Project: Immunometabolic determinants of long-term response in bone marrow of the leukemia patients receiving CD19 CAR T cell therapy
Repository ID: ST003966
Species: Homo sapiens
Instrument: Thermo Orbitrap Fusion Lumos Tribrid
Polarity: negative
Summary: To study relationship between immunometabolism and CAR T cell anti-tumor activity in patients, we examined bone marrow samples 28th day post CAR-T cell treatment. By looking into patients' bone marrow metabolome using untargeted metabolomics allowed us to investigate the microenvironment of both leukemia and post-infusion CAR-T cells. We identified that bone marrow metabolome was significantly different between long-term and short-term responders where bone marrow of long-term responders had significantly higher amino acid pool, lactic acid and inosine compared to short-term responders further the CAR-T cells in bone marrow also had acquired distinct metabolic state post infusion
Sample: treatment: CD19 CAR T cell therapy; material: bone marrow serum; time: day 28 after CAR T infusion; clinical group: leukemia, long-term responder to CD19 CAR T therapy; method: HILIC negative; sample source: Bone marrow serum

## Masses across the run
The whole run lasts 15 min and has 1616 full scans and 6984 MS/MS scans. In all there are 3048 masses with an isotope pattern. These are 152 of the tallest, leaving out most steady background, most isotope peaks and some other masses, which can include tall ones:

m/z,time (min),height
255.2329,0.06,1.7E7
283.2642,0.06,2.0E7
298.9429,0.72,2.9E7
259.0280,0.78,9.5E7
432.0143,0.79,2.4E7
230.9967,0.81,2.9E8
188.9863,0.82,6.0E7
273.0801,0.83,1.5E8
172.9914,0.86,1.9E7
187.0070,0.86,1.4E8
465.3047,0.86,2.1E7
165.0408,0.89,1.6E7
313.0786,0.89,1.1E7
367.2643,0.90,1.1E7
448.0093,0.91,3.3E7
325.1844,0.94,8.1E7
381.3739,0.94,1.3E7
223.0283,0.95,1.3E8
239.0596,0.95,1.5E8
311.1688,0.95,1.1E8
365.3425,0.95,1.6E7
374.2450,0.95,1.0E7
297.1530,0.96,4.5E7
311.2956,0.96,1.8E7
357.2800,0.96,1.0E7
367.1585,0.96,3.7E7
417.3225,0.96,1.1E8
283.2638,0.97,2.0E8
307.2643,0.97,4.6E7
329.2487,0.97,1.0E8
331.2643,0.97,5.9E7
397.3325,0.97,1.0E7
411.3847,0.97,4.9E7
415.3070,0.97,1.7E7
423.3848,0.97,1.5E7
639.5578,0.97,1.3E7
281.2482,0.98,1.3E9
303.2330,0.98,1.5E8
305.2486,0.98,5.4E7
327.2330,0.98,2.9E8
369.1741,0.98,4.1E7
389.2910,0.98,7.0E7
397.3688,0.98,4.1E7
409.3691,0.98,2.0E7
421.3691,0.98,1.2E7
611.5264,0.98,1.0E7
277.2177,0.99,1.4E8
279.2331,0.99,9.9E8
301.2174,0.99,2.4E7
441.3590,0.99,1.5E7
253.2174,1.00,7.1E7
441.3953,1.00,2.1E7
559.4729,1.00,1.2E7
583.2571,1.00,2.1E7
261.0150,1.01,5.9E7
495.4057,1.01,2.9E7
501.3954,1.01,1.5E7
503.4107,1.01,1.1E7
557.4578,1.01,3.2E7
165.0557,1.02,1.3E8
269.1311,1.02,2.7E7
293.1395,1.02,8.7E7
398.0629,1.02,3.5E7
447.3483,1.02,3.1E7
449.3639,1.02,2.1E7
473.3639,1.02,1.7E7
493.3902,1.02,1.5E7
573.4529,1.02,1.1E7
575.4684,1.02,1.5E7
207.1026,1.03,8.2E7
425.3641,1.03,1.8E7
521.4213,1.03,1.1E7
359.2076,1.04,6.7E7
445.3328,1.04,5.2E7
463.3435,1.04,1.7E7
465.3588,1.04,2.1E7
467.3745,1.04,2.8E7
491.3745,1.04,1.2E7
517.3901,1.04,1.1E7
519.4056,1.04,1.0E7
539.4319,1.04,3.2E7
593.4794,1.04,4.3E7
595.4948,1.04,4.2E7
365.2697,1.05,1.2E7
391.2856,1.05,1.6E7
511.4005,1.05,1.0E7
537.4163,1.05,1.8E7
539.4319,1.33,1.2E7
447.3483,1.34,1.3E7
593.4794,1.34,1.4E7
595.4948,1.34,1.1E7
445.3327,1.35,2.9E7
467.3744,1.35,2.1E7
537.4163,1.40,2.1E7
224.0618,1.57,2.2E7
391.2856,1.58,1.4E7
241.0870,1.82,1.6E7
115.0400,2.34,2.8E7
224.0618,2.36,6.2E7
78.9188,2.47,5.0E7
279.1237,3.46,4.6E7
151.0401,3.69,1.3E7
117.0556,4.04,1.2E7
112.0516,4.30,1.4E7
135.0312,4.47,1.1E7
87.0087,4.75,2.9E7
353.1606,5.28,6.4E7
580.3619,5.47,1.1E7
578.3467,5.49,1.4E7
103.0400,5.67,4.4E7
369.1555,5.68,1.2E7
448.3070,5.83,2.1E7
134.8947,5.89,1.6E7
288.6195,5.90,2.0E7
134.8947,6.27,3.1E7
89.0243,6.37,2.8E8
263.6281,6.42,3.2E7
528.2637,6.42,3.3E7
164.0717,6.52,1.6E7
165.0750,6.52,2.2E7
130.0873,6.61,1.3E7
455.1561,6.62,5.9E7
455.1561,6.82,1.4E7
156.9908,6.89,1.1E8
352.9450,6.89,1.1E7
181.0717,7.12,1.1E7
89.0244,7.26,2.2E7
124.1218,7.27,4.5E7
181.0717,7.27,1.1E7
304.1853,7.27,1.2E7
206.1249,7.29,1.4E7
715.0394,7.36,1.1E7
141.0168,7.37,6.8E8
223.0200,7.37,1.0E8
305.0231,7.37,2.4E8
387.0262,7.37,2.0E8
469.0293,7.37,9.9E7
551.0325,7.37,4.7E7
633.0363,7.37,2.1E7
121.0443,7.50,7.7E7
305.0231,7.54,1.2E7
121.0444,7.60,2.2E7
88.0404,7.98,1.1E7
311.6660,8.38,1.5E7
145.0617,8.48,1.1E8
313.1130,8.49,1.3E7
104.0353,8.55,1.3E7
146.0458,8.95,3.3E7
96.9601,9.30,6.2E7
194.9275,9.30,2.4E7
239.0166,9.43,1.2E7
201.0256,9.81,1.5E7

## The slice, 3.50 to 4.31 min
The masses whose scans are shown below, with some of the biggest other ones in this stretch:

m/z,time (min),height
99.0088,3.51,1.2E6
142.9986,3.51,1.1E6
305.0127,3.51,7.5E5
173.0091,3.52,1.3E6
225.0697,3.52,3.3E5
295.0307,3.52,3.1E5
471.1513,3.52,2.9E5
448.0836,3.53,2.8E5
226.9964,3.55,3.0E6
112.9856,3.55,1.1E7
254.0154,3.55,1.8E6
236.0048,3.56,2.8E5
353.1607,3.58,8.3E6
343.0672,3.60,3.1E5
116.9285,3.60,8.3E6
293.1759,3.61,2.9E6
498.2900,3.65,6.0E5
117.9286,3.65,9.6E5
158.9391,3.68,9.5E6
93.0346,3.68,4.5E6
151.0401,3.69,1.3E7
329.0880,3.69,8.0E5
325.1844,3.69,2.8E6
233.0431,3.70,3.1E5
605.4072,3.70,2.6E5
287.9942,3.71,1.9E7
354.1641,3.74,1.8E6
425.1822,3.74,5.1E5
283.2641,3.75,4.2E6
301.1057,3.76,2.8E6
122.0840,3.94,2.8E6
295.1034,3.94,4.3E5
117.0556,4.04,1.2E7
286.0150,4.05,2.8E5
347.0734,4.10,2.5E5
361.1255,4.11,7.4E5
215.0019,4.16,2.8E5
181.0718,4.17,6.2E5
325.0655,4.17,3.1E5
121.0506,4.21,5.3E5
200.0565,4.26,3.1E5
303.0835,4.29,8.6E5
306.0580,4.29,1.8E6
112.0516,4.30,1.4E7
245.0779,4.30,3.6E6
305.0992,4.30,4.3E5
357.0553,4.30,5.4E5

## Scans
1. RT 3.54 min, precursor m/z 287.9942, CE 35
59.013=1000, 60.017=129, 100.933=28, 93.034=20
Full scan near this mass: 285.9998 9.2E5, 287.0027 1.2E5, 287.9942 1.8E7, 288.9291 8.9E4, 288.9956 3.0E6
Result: By mass alone: 59.013 C2H3O2-. Tentative formulas, best first: C8H8N3O5P2-, score 0.09.

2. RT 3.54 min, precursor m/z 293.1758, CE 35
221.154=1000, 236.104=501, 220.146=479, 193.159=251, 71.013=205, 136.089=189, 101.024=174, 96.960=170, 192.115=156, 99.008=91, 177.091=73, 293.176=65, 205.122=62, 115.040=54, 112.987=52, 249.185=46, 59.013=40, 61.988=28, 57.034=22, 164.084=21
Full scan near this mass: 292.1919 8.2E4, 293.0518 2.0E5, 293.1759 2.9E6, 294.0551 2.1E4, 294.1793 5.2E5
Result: [M-H]- of C17H26O4; probably CC(C)(C)C1=CC(O)(CCC(=O)O)C=C(C(C)(C)C)C1=O or a near isomer. Class: Prenol lipids.
Ranked candidates for C17H26O4 [M-H]-: CC(C)(C)C1=CC(O)(CCC(=O)O)C=C(C(C)(C)C)C1=O 48% | none of these 52%
Peak assignments: 71.013 C3H3O2- | 99.008 C4H3O3- (loss of C13H22O) | 101.024 C4H5O3- (loss of C13H20O) | 112.987 C4HO4- (loss of C13H24) | 115.040 C5H7O3- (loss of C12H18O) | 136.089 C9H12O-• | 177.091 C11H13O2- (loss of C6H12O2) | 192.115 C12H16O2-• | 193.159 C13H21O- (loss of C4H4O3) | 205.122 C13H17O2- (loss of C4H8O2) | 220.146 C14H20O2-• | 221.154 C14H21O2- (loss of C3H4O2) | 236.104 C13H16O4-• | 249.185 C16H25O2- (loss of CO2) | 293.176 precursor

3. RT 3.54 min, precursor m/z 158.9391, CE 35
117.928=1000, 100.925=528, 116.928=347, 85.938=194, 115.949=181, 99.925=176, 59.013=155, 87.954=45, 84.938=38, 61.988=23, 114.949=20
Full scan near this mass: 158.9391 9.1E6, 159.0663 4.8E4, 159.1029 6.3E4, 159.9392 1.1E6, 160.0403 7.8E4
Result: Likely inorganic or metal-containing ion.

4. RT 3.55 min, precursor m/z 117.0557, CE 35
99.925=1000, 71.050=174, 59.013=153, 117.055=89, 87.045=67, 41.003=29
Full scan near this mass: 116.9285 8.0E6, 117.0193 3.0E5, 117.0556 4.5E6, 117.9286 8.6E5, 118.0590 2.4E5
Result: Composition C5H9O3-; not identified further. Much of the strong signal is not assigned to this ion. The spectrum may be mixed.

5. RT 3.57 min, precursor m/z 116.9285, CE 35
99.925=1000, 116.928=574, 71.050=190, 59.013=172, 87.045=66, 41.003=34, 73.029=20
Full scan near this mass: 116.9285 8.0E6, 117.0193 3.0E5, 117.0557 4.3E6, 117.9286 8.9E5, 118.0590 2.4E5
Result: Unassigned.

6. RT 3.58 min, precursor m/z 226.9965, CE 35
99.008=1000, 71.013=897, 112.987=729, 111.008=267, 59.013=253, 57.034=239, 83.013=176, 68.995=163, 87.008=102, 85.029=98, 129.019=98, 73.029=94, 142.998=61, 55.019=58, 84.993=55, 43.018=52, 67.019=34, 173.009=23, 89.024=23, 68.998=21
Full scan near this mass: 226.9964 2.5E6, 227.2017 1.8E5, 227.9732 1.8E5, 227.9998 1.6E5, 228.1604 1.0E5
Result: Likely formula C6H8O7 ([M+Cl]-, ion C6H8ClO7-). Another ion of the same compound would help confirm this.
Peak assignments: 43.018 C2H3O- (loss of C4H5ClO6) | 55.019 C3H3O- (loss of C3H5ClO6) | 57.034 C3H5O- (loss of C3H3ClO6) | 59.013 C2H3O2- (loss of C4H5ClO5) | 71.013 C3H3O2- (loss of C3H5ClO5) | 73.029 C3H5O2- (loss of C3H3ClO5) | 83.013 C4H3O2- (loss of C2H5ClO5) | 84.993 C3HO3- (loss of C3H7ClO4) | 85.029 C4H5O2- (loss of C2H3ClO5) | 87.008 C3H3O3- (loss of C3H5ClO4) | 99.008 C4H3O3- (loss of C2H5ClO4) | 111.008 C5H3O3- | 112.987 C4HO4- | 129.019 C5H5O4- (loss of CH3ClO3) | 142.998 C5H3O5-

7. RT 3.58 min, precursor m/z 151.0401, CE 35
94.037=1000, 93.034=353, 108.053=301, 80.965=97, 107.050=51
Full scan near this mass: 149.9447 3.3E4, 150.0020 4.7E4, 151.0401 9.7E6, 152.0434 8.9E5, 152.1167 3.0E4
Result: Likely formula C8H8O3 ([M-H]-, ion C8H7O3-). Much of the strong signal is not assigned to this ion.

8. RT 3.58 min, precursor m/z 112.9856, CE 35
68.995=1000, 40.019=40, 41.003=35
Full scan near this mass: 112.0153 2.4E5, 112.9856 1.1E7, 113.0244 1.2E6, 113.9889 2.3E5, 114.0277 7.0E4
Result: [M-H]- of C2HF3O2; best candidate, uncertain: Trifluoroacetic acid, O=C(O)C(F)(F)F. Class: Carboxylic acids and derivatives.
Ranked candidates for C2HF3O2 [M-H]-: Trifluoroacetic acid, O=C(O)C(F)(F)F 66% | none of these 34%
Peak assignments: 68.995 CF3- (loss of CO2)

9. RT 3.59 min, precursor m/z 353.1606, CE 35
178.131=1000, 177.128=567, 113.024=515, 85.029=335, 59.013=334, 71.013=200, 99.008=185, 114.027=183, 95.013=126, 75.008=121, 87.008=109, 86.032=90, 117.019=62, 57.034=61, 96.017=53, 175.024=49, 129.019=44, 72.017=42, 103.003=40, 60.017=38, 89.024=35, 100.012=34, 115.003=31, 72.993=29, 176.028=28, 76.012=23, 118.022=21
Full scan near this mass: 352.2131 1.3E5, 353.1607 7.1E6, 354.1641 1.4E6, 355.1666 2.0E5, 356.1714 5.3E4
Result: Composition C18H25O7-; not identified further.
Peak assignments: 57.034 C3H5O- | 59.013 C2H3O2- | 71.013 C3H3O2- | 75.008 C2H3O3- | 85.029 C4H5O2- | 87.008 C3H3O3- | 95.013 C5H3O2- | 99.008 C4H3O3- | 103.003 C3H3O4- | 113.024 C5H5O3- | 117.019 C4H5O4- | 129.019 C5H5O4- | 175.024 C6H7O6- (loss of C12H18O) | 177.128 C12H17O- (loss of C6H8O6)

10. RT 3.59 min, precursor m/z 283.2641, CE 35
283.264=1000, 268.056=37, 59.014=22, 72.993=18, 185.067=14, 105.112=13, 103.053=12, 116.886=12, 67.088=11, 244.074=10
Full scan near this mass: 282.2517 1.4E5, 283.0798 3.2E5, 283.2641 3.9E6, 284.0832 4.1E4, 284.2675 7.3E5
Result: Likely formula C18H36O2 ([M-H]-, ion C18H35O2-).

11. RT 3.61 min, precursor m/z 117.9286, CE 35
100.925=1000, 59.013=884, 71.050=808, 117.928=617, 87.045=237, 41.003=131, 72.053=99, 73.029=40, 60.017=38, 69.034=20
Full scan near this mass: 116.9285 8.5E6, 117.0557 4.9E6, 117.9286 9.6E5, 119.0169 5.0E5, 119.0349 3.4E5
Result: No annotation.

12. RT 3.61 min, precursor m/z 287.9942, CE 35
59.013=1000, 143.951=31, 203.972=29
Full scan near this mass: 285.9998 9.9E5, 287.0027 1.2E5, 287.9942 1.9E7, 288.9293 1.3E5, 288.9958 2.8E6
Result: By mass alone: 59.013 C2H3O2-. Tentative formulas, best first: C8H8N3O5P2-, score 0.28.

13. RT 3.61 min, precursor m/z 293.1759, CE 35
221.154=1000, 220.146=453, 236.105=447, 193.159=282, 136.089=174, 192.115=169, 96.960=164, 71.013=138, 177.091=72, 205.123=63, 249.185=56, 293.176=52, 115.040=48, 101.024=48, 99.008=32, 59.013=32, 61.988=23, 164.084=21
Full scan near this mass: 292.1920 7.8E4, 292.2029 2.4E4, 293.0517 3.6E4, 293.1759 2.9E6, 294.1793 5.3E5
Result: [M-H]- of C17H26O4; probably CC(C)(C)C1=CC(O)(CCC(=O)O)C=C(C(C)(C)C)C1=O or a near isomer. Class: Prenol lipids.
Ranked candidates for C17H26O4 [M-H]-: CC(C)(C)C1=CC(O)(CCC(=O)O)C=C(C(C)(C)C)C1=O 48% | none of these 52%
Peak assignments: 71.013 C3H3O2- | 101.024 C4H5O3- (loss of C13H20O) | 115.040 C5H7O3- (loss of C12H18O) | 136.089 C9H12O-• | 177.091 C11H13O2- (loss of C6H12O2) | 192.115 C12H16O2-• | 193.159 C13H21O- (loss of C4H4O3) | 205.123 C13H17O2- (loss of C4H8O2) | 220.146 C14H20O2-• | 221.154 C14H21O2- (loss of C3H4O2) | 236.105 C13H16O4-• | 249.185 C16H25O2- (loss of CO2) | 293.176 precursor

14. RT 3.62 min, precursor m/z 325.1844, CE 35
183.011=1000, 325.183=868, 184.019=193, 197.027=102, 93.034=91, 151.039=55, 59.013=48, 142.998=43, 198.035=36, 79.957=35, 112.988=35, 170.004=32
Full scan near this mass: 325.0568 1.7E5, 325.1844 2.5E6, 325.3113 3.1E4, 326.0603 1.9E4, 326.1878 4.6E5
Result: Tentatively 4-dodecan-6-ylbenzenesulfonic acid, CCCCCCC(CCCCC)c1ccc(S(=O)(=O)O)cc1 or a related isomer (C18H30O3S, [M-H]-). Class: Benzene and substituted derivatives.
Peak assignments: 59.013 C2H3O2- | 93.034 C6H5O- | 151.039 C8H7O3- (loss of C10H22S) | 183.011 C8H7O3S- (loss of C10H22) | 184.019 C8H8O3S-• | 197.027 C9H9O3S- (loss of C9H20) | 325.183 precursor

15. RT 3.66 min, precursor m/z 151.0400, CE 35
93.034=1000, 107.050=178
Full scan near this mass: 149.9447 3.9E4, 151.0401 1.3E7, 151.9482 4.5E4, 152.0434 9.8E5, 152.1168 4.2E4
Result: Likely formula C8H8O3 ([M-H]-, ion C8H7O3-).
Ranked candidates for C8H8O3 [M-H]-: Phenoxyacetic acid, O=C(O)COc1ccccc1 11% | none of these 89%
Peak assignments: 93.034 C6H5O- (loss of C2H2O2) | 107.050 C7H7O- (loss of CO2)

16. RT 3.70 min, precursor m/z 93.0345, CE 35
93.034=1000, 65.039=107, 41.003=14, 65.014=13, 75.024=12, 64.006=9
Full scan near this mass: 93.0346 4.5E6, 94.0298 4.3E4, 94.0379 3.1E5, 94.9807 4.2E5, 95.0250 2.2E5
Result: Comes out with scan 7, which has this ion among its fragments, so it may be a piece formed before the scan. Going by this scan only: Composition C6H5O-; not identified further. Class: Phenols. Possibly formed in the source.
Peak assignments: 41.003 C2HO- (loss of C4H4) | 65.039 C5H5- (loss of CO) | 93.034 precursor

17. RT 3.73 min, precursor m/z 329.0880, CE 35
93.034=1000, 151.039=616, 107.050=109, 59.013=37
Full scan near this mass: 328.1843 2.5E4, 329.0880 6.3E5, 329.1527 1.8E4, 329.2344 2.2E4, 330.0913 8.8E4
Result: Ion formula probably C14H17O9-.
Peak assignments: 93.034 C6H5O- | 107.050 C7H7O- | 151.039 C8H7O3- (loss of C6H10O6)

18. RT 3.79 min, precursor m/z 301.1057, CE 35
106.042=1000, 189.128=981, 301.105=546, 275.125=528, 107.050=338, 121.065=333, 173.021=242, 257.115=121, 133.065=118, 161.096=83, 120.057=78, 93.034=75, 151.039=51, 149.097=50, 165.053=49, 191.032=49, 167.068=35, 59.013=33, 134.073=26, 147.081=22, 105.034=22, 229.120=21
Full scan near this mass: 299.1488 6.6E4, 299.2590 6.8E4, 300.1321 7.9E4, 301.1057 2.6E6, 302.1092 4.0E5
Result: Likely formula C15H20O5 ([M+Na-2H]-, ion C15H18NaO5-). Class: Benzene and substituted derivatives. Another ion of the same compound would help confirm this.
Peak assignments: 93.034 C6H5O- | 106.042 C7H6O-• | 107.050 C7H7O- (loss of C8H11NaO4) | 121.065 C8H9O- (loss of C7H9NaO4) | 133.065 C9H9O- (loss of C6H9NaO4) | 149.097 C10H13O- (loss of C5H5NaO4) | 151.039 C8H7O3- (loss of C7H11NaO2) | 161.096 C11H13O- (loss of C4H5NaO4) | 165.053 C7H10NaO3- (loss of C8H8O2) | 173.021 C8H6NaO3- (loss of C7H12O2) | 189.128 C13H17O- (loss of C2HNaO4) | 191.032 C8H8NaO4- (loss of C7H10O) | 257.115 C14H18NaO3- (loss of CO2) | 301.105 precursor

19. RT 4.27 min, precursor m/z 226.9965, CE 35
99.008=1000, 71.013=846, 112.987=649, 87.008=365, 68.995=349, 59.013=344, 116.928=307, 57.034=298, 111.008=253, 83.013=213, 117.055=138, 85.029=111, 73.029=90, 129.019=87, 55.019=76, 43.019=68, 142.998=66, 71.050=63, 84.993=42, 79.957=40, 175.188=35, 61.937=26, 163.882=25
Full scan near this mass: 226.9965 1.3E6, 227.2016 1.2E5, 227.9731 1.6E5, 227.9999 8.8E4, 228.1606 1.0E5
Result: Likely formula C6H8O7 ([M+Cl]-, ion C6H8ClO7-). Another ion of the same compound would help confirm this.
Peak assignments: 43.019 C2H3O- (loss of C4H5ClO6) | 55.019 C3H3O- (loss of C3H5ClO6) | 57.034 C3H5O- (loss of C3H3ClO6) | 59.013 C2H3O2- (loss of C4H5ClO5) | 71.013 C3H3O2- (loss of C3H5ClO5) | 71.050 C4H7O- (loss of C2HClO6) | 73.029 C3H5O2- (loss of C3H3ClO5) | 83.013 C4H3O2- (loss of C2H5ClO5) | 84.993 C3HO3- (loss of C3H7ClO4) | 85.029 C4H5O2- (loss of C2H3ClO5) | 87.008 C3H3O3- (loss of C3H5ClO4) | 99.008 C4H3O3- (loss of C2H5ClO4) | 111.008 C5H3O3- | 112.987 C4HO4- | 129.019 C5H5O4- (loss of CH3ClO3) | 142.998 C5H3O5-

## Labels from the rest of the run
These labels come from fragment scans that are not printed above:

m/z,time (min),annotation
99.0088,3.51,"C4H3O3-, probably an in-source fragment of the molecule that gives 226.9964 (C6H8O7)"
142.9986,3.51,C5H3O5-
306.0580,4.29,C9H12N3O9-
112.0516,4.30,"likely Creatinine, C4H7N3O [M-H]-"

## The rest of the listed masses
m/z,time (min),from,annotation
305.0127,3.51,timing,probably [M+CF3COO]- of the molecule that gives 226.9964 (C6H8O7)
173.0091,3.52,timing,probably [M-H-H2O]- of the molecule that gives 226.9964 (C6H8O7)
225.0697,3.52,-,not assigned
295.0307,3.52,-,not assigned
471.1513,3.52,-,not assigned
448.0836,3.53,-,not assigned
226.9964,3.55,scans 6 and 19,probably C6H8O7 [M+Cl]-
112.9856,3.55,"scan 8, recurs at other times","tentatively Trifluoroacetic acid, C2HF3O2 [M-H]-, usually a lab contaminant (perhaps background, or a peak's tail)"
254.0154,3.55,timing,probably [M+NO3]- of the molecule that gives 226.9964 (C6H8O7)
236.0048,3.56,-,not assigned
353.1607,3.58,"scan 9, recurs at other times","C18H25O7- (perhaps background, or a peak's tail)"
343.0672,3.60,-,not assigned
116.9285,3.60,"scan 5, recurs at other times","not assigned (perhaps background, or a peak's tail)"
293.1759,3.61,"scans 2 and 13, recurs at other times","likely CC(C)(C)C1=CC(O)(CCC(=O)O)C=C(C(C)(C)C)C1=O or an isomer, C17H26O4 [M-H]-, usually a lab contaminant (perhaps background, or a peak's tail)"
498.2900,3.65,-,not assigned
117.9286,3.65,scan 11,not assigned
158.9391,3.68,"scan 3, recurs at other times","probably an inorganic or metal-containing ion (perhaps background, or a peak's tail)"
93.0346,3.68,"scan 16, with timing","C6H5O-, probably an in-source fragment of the molecule that gives 151.0401 (C8H8O3)"
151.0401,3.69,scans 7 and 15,probably C8H8O3 [M-H]- (the spectrum may be mixed)
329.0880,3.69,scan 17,tentatively C14H17O9-
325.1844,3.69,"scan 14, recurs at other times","tentatively 4-dodecan-6-ylbenzenesulfonic acid or an isomer, C18H30O3S [M-H]-, usually a lab contaminant (perhaps background, or a peak's tail)"
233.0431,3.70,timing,probably [M-H+CH3COONa]- of the molecule that gives 151.0401 (C8H8O3)
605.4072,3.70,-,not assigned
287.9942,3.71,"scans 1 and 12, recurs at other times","not assigned (perhaps background, or a peak's tail)"
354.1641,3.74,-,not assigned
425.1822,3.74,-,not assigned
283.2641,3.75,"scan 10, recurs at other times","probably C18H36O2 [M-H]- (perhaps background, or a peak's tail)"
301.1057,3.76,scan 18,probably C15H20O5 [M+Na-2H]-
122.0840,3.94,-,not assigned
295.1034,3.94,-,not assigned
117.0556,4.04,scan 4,probably C5H9O3- (the spectrum may be mixed)
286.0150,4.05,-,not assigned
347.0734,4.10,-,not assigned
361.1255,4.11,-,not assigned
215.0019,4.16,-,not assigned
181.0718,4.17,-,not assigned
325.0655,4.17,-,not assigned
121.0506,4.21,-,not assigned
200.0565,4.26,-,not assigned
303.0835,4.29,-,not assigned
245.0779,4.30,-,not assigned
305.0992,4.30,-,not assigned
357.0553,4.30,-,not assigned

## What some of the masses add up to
- At 3.55 min, 5 masses probably come from one molecule, C6H8O7: 226.9964 [M+Cl]-, 254.0154 [M+NO3]-, 305.0127 [M+CF3COO]-, 173.0091 [M-H-H2O]- and 99.0088 fragment.
- At 3.69 min, 3 masses probably come from one molecule, C8H8O3: 151.0401 [M-H]-, 233.0431 [M-H+CH3COONa]- and 93.0346 fragment.